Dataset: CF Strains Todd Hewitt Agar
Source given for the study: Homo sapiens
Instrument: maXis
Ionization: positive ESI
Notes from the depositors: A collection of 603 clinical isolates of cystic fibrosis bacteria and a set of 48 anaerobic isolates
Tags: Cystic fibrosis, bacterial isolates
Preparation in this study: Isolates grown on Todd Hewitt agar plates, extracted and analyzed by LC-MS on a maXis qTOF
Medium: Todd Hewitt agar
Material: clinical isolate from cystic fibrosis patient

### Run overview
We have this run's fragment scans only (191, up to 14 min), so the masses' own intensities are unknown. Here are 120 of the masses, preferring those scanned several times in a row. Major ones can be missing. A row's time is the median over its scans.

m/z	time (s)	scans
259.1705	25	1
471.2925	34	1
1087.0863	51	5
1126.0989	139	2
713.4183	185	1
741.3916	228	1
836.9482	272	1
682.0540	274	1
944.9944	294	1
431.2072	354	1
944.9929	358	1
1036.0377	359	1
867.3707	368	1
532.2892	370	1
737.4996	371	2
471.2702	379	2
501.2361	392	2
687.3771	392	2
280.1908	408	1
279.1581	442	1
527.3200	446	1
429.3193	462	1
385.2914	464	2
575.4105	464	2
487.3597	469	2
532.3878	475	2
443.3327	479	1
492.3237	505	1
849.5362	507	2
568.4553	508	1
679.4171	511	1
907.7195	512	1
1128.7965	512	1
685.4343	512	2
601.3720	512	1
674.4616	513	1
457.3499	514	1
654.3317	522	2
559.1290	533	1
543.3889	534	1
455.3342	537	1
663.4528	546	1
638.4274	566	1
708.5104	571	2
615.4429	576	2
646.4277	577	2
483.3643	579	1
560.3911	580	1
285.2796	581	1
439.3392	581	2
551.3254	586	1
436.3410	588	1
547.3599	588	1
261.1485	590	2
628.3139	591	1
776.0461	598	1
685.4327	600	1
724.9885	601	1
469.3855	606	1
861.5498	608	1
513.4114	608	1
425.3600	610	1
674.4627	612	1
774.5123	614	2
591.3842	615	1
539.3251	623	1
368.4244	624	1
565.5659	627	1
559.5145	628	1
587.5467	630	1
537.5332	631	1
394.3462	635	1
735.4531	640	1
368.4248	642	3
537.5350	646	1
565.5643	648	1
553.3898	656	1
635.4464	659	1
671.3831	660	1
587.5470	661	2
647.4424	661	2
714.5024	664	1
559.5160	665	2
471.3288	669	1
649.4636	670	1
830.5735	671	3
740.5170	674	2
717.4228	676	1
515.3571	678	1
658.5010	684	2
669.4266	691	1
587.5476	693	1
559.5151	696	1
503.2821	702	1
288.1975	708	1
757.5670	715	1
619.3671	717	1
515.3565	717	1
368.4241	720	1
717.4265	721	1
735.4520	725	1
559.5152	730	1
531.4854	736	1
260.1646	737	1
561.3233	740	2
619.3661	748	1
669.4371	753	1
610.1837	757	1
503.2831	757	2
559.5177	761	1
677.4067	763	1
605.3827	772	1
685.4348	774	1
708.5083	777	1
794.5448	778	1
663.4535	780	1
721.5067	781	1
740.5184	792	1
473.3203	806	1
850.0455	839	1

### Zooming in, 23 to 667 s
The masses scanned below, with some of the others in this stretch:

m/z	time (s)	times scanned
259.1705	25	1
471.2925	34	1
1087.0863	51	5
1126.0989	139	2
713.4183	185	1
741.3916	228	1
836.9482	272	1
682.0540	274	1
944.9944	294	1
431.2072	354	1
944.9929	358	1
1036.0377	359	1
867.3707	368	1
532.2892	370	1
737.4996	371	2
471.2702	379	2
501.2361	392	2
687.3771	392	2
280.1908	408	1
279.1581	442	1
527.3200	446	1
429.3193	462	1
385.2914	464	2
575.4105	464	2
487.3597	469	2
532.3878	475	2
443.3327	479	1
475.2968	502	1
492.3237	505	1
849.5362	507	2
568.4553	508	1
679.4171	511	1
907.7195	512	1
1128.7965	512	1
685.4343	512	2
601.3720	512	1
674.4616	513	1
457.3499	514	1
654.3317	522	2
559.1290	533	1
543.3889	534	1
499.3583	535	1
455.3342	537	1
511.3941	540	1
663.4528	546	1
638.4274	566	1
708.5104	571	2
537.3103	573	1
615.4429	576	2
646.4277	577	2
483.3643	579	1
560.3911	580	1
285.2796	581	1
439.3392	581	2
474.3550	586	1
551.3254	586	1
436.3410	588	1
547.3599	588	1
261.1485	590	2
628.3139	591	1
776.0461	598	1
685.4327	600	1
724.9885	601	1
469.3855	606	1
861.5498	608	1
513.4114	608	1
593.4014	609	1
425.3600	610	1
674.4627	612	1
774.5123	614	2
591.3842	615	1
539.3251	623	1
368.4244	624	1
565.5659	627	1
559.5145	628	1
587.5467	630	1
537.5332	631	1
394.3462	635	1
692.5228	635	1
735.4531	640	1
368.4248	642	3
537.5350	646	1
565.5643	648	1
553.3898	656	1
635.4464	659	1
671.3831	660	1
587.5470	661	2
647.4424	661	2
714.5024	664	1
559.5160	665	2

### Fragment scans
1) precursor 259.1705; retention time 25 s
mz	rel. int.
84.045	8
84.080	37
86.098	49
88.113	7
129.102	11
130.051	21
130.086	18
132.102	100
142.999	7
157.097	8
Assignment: Small ions: 88.113 C5H14N+. Formula: undetermined. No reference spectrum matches.

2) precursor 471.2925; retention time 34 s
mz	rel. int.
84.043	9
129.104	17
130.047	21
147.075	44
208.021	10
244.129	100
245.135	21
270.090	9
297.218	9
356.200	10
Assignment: Ion formula probably C21H39N6O6+.
Annotated peaks: 297.218: C16H29N2O3+; 245.135: C8H17N6O3+; 244.129: C10H18N3O4+

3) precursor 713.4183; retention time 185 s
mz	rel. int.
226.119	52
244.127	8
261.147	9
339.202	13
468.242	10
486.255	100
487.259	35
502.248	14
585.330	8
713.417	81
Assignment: Likely formula C32H56N8O10 ([M+H]+, ion C32H57N8O10+).
Structure candidates for C32H56N8O10 [M+H]+, most likely first: CC(C)CC(NC(=O)C(CCC(N)=O)NC(=O)C1CCCN1C(=O)C(NC(=O)C(N)CCCCN)C(C)C)C(=O)NC(CCC(=O)O)C(=O)O (in silico) (8%); CCC(C)C(NC(=O)C(CCC(N)=O)NC(=O)C1CCCN1C(=O)C(NC(=O)C(N)CCCCN)C(C)C)C(=O)NC(CCC(=O)O)C(=O)O (in silico) (3%); something else (89%)
Annotated peaks: 713.417: precursor; 502.248: C21H36N5O9+; 486.255: C21H36N5O8+; 244.127: C10H18N3O4+

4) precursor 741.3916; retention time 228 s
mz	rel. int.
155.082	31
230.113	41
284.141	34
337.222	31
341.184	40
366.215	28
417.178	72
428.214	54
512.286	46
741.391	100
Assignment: Ion formula probably C36H53N8O9+. This scan alone may not settle the call.
Structure candidates for C36H52N8O9 [M+H]+, most likely first: CCC(C)C(NC(=O)C1CCCN1C(=O)CNC(=O)C1CCCN1C(=O)C(N)Cc1ccccc1)C(=O)N1CCCC1C(=O)NC(CC(N)=O)C(=O)O (20%); something else (80%)
Annotated peaks: 284.141: C21H18N+; 155.082: C7H11N2O2+

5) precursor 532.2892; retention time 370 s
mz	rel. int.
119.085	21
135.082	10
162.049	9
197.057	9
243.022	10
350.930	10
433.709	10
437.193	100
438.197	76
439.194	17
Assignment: Small ions: 119.085 C9H11+. Formula: undetermined. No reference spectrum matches.

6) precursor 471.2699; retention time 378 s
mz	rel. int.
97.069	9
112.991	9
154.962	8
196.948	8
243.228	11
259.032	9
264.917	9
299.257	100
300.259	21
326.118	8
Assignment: Likely formula C21H43O9P ([M+H]+, ion C21H44O9P+).
Annotated peaks: 299.257: C18H35O3+

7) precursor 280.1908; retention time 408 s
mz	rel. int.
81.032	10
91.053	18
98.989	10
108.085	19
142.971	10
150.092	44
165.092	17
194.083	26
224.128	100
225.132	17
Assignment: Likely formula C16H25NO3 ([M+H]+, ion C16H26NO3+).
Annotated peaks: 224.128: C12H18NO3+ loss of C4H8; 150.092: C9H12NO+; 91.053: C7H7+; 81.032: C5H5O+

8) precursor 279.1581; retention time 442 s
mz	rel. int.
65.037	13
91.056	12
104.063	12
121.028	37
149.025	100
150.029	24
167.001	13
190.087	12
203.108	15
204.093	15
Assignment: Likely formula C16H22O4 ([M+H]+, ion C16H23O4+). Some main peaks are unassigned, so the spectrum may be mixed.

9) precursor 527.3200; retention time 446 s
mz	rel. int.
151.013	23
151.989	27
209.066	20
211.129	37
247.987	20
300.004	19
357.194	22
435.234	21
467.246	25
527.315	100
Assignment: Ion formula C26H48NaO9+; adduct and structure open. This scan alone may not settle the call. Some main peaks are unassigned, so the spectrum may be mixed.

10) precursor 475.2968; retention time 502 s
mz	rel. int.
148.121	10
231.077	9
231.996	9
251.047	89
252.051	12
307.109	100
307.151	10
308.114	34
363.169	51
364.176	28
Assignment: Tentatively bis(2,4-ditert-butylphenyl) hydrogen phosphate, CC(C)(C)c1ccc(OP(=O)(O)Oc2ccc(C(C)(C)C)cc2C(C)(C)C)c(C(C)(C)C)c1 (C28H43O4P, [M+H]+).
Structure candidates for C28H43O4P [M+H]+, most likely first: bis(2,4-ditert-butylphenyl) hydrogen phosphate, CC(C)(C)c1ccc(OP(=O)(O)Oc2ccc(C(C)(C)C)cc2C(C)(C)C)c(C(C)(C)C)c1 (64%); something else (36%)
Annotated peaks: 363.169: C20H28O4P+; 307.109: C16H20O4P+; 231.077: C10H16O4P+

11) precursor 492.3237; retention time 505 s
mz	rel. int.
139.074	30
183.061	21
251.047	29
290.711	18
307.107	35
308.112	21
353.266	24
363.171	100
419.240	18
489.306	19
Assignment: Appears at about the same time as scan 10, and the two masses fit one molecule, C28H43O4P, as [M+H]+ there and [M+NH4]+ here. From this scan alone: Ion formula probably C30H42N3O3+. This scan alone may not settle the call.

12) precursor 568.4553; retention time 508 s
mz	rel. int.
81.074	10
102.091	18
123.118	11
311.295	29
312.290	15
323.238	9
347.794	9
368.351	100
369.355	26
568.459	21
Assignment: Likely formula C33H61NO6 ([M+H]+, ion C33H62NO6+). This scan alone may not settle the call.
Structure candidates for C33H61NO6 [M+H]+, most likely first: CCCCCCCCCCCCCCCCCC(=O)OCCN1C(C)(C)CC(OC(=O)CCC(=O)O)CC1(C)C (in silico) (15%); something else (85%)
Annotated peaks: 568.459: precursor; 368.351: C23H46NO2+; 312.290: C19H38NO2+; 311.295: C20H39O2+; 102.091: C5H12NO+

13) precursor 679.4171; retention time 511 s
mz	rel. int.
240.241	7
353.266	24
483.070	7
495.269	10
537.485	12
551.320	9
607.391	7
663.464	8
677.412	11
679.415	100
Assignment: Ion formula probably C39H60NaO8+. This ion alone may not settle the call.

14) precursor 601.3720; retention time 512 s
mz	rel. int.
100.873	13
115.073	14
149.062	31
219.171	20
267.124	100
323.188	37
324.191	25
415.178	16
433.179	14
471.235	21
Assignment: Ion formula probably C35H53O8+. This scan alone may not settle the call.

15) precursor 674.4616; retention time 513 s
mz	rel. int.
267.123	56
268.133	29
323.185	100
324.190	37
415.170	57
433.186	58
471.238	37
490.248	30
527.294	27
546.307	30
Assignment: Ion formula C39H64NO8+; adduct and structure open. This scan alone may not settle the call.
Annotated peaks: 546.307: C30H44NO8+; 433.186: C23H29O8+; 323.185: C18H27O5+; 268.133: C17H18NO2+; 267.123: C14H19O5+

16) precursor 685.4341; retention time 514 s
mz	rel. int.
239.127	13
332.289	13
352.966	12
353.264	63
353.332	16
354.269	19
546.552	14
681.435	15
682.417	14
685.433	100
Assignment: Ion formula C42H63NaO4P+; adduct and structure open. This ion alone may not settle the call.

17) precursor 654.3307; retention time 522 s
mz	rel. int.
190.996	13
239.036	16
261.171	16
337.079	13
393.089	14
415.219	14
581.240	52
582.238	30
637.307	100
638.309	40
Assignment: Ion formula probably C33H54NO8P2+. This spectrum alone may not be enough to confirm it.
Annotated peaks: 637.307: C33H51O8P2+ loss of NH3; 582.238: C28H42NO8P2+ loss of C5H12; 581.240: C29H43O8P2+ loss of C4H11N

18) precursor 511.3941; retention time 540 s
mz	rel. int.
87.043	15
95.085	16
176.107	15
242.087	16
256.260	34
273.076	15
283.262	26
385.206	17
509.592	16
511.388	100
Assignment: Small ions: 95.085 C7H11+, 87.043 C4H7O2+. Formula: undetermined. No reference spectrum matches.

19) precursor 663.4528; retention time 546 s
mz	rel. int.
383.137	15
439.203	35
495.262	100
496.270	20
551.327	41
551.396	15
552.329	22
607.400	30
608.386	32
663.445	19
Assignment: Tentatively Tris(2,4-di-tert-butylphenyl)phosphate, CC(C)(C)c1ccc(OP(=O)(Oc2ccc(C(C)(C)C)cc2C(C)(C)C)Oc2ccc(C(C)(C)C)cc2C(C)(C)C)c(C(C)(C)C)c1 (C42H63O4P, [M+H]+).
Structure candidates for C42H63O4P [M+H]+, most likely first: Tris(2,4-di-tert-butylphenyl)phosphate, CC(C)(C)c1ccc(OP(=O)(Oc2ccc(C(C)(C)C)cc2C(C)(C)C)Oc2ccc(C(C)(C)C)cc2C(C)(C)C)c(C(C)(C)C)c1 (60%); tris(2,6-ditert-butylphenyl) phosphate, CC(C)(C)c1cccc(C(C)(C)C)c1OP(=O)(Oc1c(C(C)(C)C)cccc1C(C)(C)C)Oc1c(C(C)(C)C)cccc1C(C)(C)C (5%); tris(2,5-ditert-butylphenyl) phosphate, CC(C)(C)c1ccc(C(C)(C)C)c(OP(=O)(Oc2cc(C(C)(C)C)ccc2C(C)(C)C)Oc2cc(C(C)(C)C)ccc2C(C)(C)C)c1 (4%); something else (31%)
Annotated peaks: 663.445: precursor; 551.327: C34H48O4P+; 495.262: C30H40O4P+; 439.203: C26H32O4P+; 383.137: C22H24O4P+

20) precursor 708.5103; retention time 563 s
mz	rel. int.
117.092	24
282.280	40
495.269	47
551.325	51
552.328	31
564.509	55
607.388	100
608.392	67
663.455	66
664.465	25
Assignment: Neutral losses: C2H7N to 663.455. Small ions: 117.092 C6H13O2+. Formula: undetermined. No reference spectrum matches.

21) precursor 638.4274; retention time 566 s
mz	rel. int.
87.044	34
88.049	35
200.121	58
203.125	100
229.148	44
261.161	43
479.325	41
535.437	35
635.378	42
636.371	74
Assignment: Small ions: 87.044 C4H7O2+. Formula: undetermined. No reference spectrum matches.

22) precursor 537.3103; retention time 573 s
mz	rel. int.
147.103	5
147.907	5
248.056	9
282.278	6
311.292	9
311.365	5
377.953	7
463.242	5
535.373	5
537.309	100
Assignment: Ion formula probably C31H47NaO4P+. This ion alone may not settle the call.

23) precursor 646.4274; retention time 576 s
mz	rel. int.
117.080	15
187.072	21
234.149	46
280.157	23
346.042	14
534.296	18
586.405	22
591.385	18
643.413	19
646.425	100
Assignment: Neutral losses: C2H4O2 to 586.405. Formula: undetermined. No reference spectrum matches.

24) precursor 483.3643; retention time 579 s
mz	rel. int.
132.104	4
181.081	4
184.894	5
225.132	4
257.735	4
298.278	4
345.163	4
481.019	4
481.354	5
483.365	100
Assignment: Ion formula probably C26H52NaO6+. This ion alone may not settle the call.

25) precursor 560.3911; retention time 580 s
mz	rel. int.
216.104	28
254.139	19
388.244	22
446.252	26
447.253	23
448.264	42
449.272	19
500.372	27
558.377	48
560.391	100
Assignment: Likely formula C31H55NO6 ([M+Na]+, ion C31H55NNaO6+). This scan alone may not settle the call.
Annotated peaks: 560.391: precursor; 448.264: C23H39NNaO6+; 446.252: C23H37NNaO6+; 388.244: C21H35NNaO4+; 254.139: C13H20NO4+

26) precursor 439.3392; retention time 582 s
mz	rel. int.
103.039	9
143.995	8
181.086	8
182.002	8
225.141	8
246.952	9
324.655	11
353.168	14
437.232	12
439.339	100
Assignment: Ion formula probably C24H48NaO5+. This ion alone may not settle the call.

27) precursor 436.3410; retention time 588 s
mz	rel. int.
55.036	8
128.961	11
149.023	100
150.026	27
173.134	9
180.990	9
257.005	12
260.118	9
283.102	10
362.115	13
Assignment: Ion formula probably C26H46NO4+. Likely class: Benzene and substituted derivatives.
Annotated peaks: 149.023: C8H5O3+

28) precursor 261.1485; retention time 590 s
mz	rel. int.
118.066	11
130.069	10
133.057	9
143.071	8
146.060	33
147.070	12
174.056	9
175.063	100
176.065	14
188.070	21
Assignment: Ion formula probably C16H21O3+. Some main peaks are unassigned, so the spectrum may be mixed.

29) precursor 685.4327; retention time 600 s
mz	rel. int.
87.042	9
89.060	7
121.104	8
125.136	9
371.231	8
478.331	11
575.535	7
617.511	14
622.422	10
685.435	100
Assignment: Ion formula probably C42H63NaO4P+. This ion alone may not settle the call.

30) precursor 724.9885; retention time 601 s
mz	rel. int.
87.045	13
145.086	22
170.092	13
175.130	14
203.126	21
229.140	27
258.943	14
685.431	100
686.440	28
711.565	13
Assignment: Small ions: 87.045 C4H7O2+. Formula: undetermined. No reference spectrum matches.

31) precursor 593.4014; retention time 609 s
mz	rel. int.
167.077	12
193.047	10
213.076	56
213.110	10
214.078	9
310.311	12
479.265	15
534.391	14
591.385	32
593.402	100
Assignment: Ion formula probably C32H58NaO8+. This scan alone may not settle the call.

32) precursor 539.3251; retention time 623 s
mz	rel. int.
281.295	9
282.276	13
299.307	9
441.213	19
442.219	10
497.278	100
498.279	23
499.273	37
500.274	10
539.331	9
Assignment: Likely formula C31H49O4P ([M+Na]+, ion C31H49NaO4P+). Likely class: Organic phosphoric acids and derivatives. This ion alone may not settle the call.
Annotated peaks: 497.278: C28H43NaO4P+ loss of C3H6; 441.213: C24H35NaO4P+ loss of C7H14

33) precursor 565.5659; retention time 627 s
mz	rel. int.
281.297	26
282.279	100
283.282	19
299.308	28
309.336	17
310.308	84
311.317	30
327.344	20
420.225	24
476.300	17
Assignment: Ion formula probably C36H73N2O2+.

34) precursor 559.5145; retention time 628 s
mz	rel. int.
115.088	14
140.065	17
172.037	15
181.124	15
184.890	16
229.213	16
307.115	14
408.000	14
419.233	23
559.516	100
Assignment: Ion formula probably C34H68N2NaO2+. This ion alone may not settle the call. Some main peaks are unassigned, so the spectrum may be mixed.

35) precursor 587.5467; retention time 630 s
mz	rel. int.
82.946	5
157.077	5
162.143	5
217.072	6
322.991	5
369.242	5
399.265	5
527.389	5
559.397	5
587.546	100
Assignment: Ion formula C36H72N2NaO2+; adduct and structure open. This ion alone may not settle the call.

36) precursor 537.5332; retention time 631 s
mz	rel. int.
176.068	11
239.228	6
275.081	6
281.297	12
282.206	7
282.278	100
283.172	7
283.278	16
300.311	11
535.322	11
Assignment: Likely formula C34H68N2O2 ([M+H]+, ion C34H69N2O2+). This scan alone may not settle the call.
Structure candidates for C34H68N2O2 [M+H]+, most likely first: N-[2-(hexadecanoylamino)ethyl]hexadecanamide, CCCCCCCCCCCCCCCC(=O)NCCNC(=O)CCCCCCCCCCCCCCC (21%); 2-hexyl-N-[2-(2-hexyldecanoylamino)ethyl]decanamide, CCCCCCCCC(CCCCCC)C(=O)NCCNC(=O)C(CCCCCC)CCCCCCCC (4%); something else (75%)
Annotated peaks: 282.278: C18H36NO+

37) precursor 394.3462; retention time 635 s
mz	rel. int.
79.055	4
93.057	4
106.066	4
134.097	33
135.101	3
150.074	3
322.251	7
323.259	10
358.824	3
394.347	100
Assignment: Tentatively DODPA, CC(C)(C)CC(C)(C)c1ccc(Nc2ccc(C(C)(C)CC(C)(C)C)cc2)cc1 or a related isomer (C28H43N, [M+H]+).
Structure candidates for C28H43N [M+H]+, most likely first: DODPA, CC(C)(C)CC(C)(C)c1ccc(Nc2ccc(C(C)(C)CC(C)(C)C)cc2)cc1 (43%); CCC(C)CC(C)(C)c1ccc(Nc2ccc(C(C)(C)CC(C)(C)C)cc2)cc1 (7%); something else (50%)
Annotated peaks: 394.347: precursor; 322.251: C23H32N+ loss of C5H12; 134.097: C9H12N+; 106.066: C7H8N+; 79.055: C6H7+

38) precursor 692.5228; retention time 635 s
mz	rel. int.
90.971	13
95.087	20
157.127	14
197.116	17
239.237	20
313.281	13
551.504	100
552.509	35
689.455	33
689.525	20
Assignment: Level 3: PE 32:0 | C37H74NO8P | [M+H]+.
Annotated peaks: 551.504: C35H67O4+; 239.237: C16H31O+; 197.116: C11H17O3+

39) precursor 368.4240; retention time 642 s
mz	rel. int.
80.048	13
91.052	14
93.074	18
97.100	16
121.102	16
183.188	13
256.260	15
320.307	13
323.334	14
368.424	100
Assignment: Ion formula probably C25H54N+. This scan alone may not settle the call. Some main peaks are unassigned, so the spectrum may be mixed.

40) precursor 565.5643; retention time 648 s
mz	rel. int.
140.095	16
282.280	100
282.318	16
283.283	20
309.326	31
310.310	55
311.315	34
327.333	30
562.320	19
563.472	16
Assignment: Ion formula C36H73N2O2+; adduct and structure open. This scan alone may not settle the call.

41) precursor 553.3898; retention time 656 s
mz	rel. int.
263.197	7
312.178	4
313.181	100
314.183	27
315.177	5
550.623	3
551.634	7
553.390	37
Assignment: Ion formula probably C30H58NaO5S+.
Structure candidates for C30H58O5S [M+Na]+, most likely first: Didodecyl 3,3'-sulphinylbispropionate, CCCCCCCCCCCCOC(=O)CC[S+]([O-])CCC(=O)OCCCCCCCCCCCC (35%); something else (65%)
Annotated peaks: 553.390: precursor; 263.197: C15H28NaO2+

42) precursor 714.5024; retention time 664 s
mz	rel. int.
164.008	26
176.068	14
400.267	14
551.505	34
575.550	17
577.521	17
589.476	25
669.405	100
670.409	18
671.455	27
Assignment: Ion formula probably C37H74NNaO8P+.

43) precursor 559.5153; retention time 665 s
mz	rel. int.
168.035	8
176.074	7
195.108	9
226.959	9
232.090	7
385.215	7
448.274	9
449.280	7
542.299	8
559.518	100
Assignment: Ion formula probably C34H68N2NaO2+. This ion alone may not settle the call.

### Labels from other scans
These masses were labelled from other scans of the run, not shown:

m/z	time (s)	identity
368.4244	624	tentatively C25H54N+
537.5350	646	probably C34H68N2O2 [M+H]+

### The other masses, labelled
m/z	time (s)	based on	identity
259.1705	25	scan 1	unassigned
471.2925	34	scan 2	tentatively C21H39N6O6+
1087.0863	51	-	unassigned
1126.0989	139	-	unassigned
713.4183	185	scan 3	probably C32H56N8O10 [M+H]+
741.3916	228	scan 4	tentatively C36H53N8O9+
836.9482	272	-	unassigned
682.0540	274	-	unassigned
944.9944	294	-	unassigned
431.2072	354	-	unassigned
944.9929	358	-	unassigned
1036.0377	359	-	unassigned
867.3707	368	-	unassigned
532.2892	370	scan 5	unassigned
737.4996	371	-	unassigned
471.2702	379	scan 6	probably C21H43O9P [M+H]+
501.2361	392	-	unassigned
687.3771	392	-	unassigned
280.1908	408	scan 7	probably C16H25NO3 [M+H]+
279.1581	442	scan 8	probably C16H22O4 [M+H]+ (the spectrum may be mixed)
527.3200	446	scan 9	probably C26H48NaO9+ (the spectrum may be mixed)
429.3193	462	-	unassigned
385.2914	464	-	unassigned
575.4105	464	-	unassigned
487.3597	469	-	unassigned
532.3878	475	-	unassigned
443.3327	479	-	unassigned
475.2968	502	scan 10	tentatively bis(2,4-ditert-butylphenyl) hydrogen phosphate, C28H43O4P [M+H]+, usually a lab contaminant
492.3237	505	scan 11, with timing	tentatively C30H42N3O3+, though it may just be [M+NH4]+ of the molecule that gives 475.2968 (C28H43O4P), usually a lab contaminant
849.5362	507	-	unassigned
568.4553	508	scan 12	probably C33H61NO6 [M+H]+
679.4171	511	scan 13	tentatively C39H60NaO8+
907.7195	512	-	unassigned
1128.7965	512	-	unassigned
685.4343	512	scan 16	probably C42H63NaO4P+
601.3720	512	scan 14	tentatively C35H53O8+
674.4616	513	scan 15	probably C39H64NO8+
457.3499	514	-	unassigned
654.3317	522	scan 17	tentatively C33H54NO8P2+
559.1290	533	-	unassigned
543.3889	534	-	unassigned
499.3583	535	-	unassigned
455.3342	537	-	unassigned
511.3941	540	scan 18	unassigned
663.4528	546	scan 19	tentatively Tris(2,4-di-tert-butylphenyl)phosphate, C42H63O4P [M+H]+, usually a lab contaminant
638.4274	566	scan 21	unassigned
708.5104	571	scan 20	unassigned
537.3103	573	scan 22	tentatively C31H47NaO4P+
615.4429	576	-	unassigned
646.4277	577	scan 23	unassigned
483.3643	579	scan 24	tentatively C26H52NaO6+
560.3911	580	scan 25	probably C31H55NO6 [M+Na]+
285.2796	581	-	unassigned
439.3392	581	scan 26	tentatively C24H48NaO5+
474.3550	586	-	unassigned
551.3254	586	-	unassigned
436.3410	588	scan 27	tentatively C26H46NO4+
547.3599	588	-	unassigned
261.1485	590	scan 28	tentatively C16H21O3+ (the spectrum may be mixed)
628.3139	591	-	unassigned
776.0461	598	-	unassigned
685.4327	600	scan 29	tentatively C42H63NaO4P+
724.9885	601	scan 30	unassigned
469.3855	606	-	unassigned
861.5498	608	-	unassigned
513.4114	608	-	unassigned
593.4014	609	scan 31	tentatively C32H58NaO8+
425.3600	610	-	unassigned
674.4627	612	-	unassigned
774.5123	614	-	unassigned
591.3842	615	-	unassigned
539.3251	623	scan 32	probably C31H49O4P [M+Na]+
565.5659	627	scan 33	tentatively C36H73N2O2+
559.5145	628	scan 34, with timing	probably [M+Na]+ of the molecule that gives 537.5332 (C34H68N2O2)
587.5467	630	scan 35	probably C36H72N2NaO2+
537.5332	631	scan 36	probably C34H68N2O2 [M+H]+
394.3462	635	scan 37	tentatively DODPA or an isomer, C28H43N [M+H]+, usually a lab contaminant
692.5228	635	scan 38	PE 32:0, C37H74NO8P [M+H]+
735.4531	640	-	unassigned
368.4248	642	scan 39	tentatively C25H54N+ (the spectrum may be mixed)
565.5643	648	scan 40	probably C36H73N2O2+
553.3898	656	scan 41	tentatively C30H58NaO5S+
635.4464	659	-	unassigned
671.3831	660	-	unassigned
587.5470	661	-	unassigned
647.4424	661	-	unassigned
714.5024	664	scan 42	tentatively C37H74NNaO8P+
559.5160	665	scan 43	tentatively C34H68N2NaO2+

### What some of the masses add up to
- At 631 s, 2 masses probably come from one molecule, C34H68N2O2: 537.5332 [M+H]+ and 559.5145 [M+Na]+.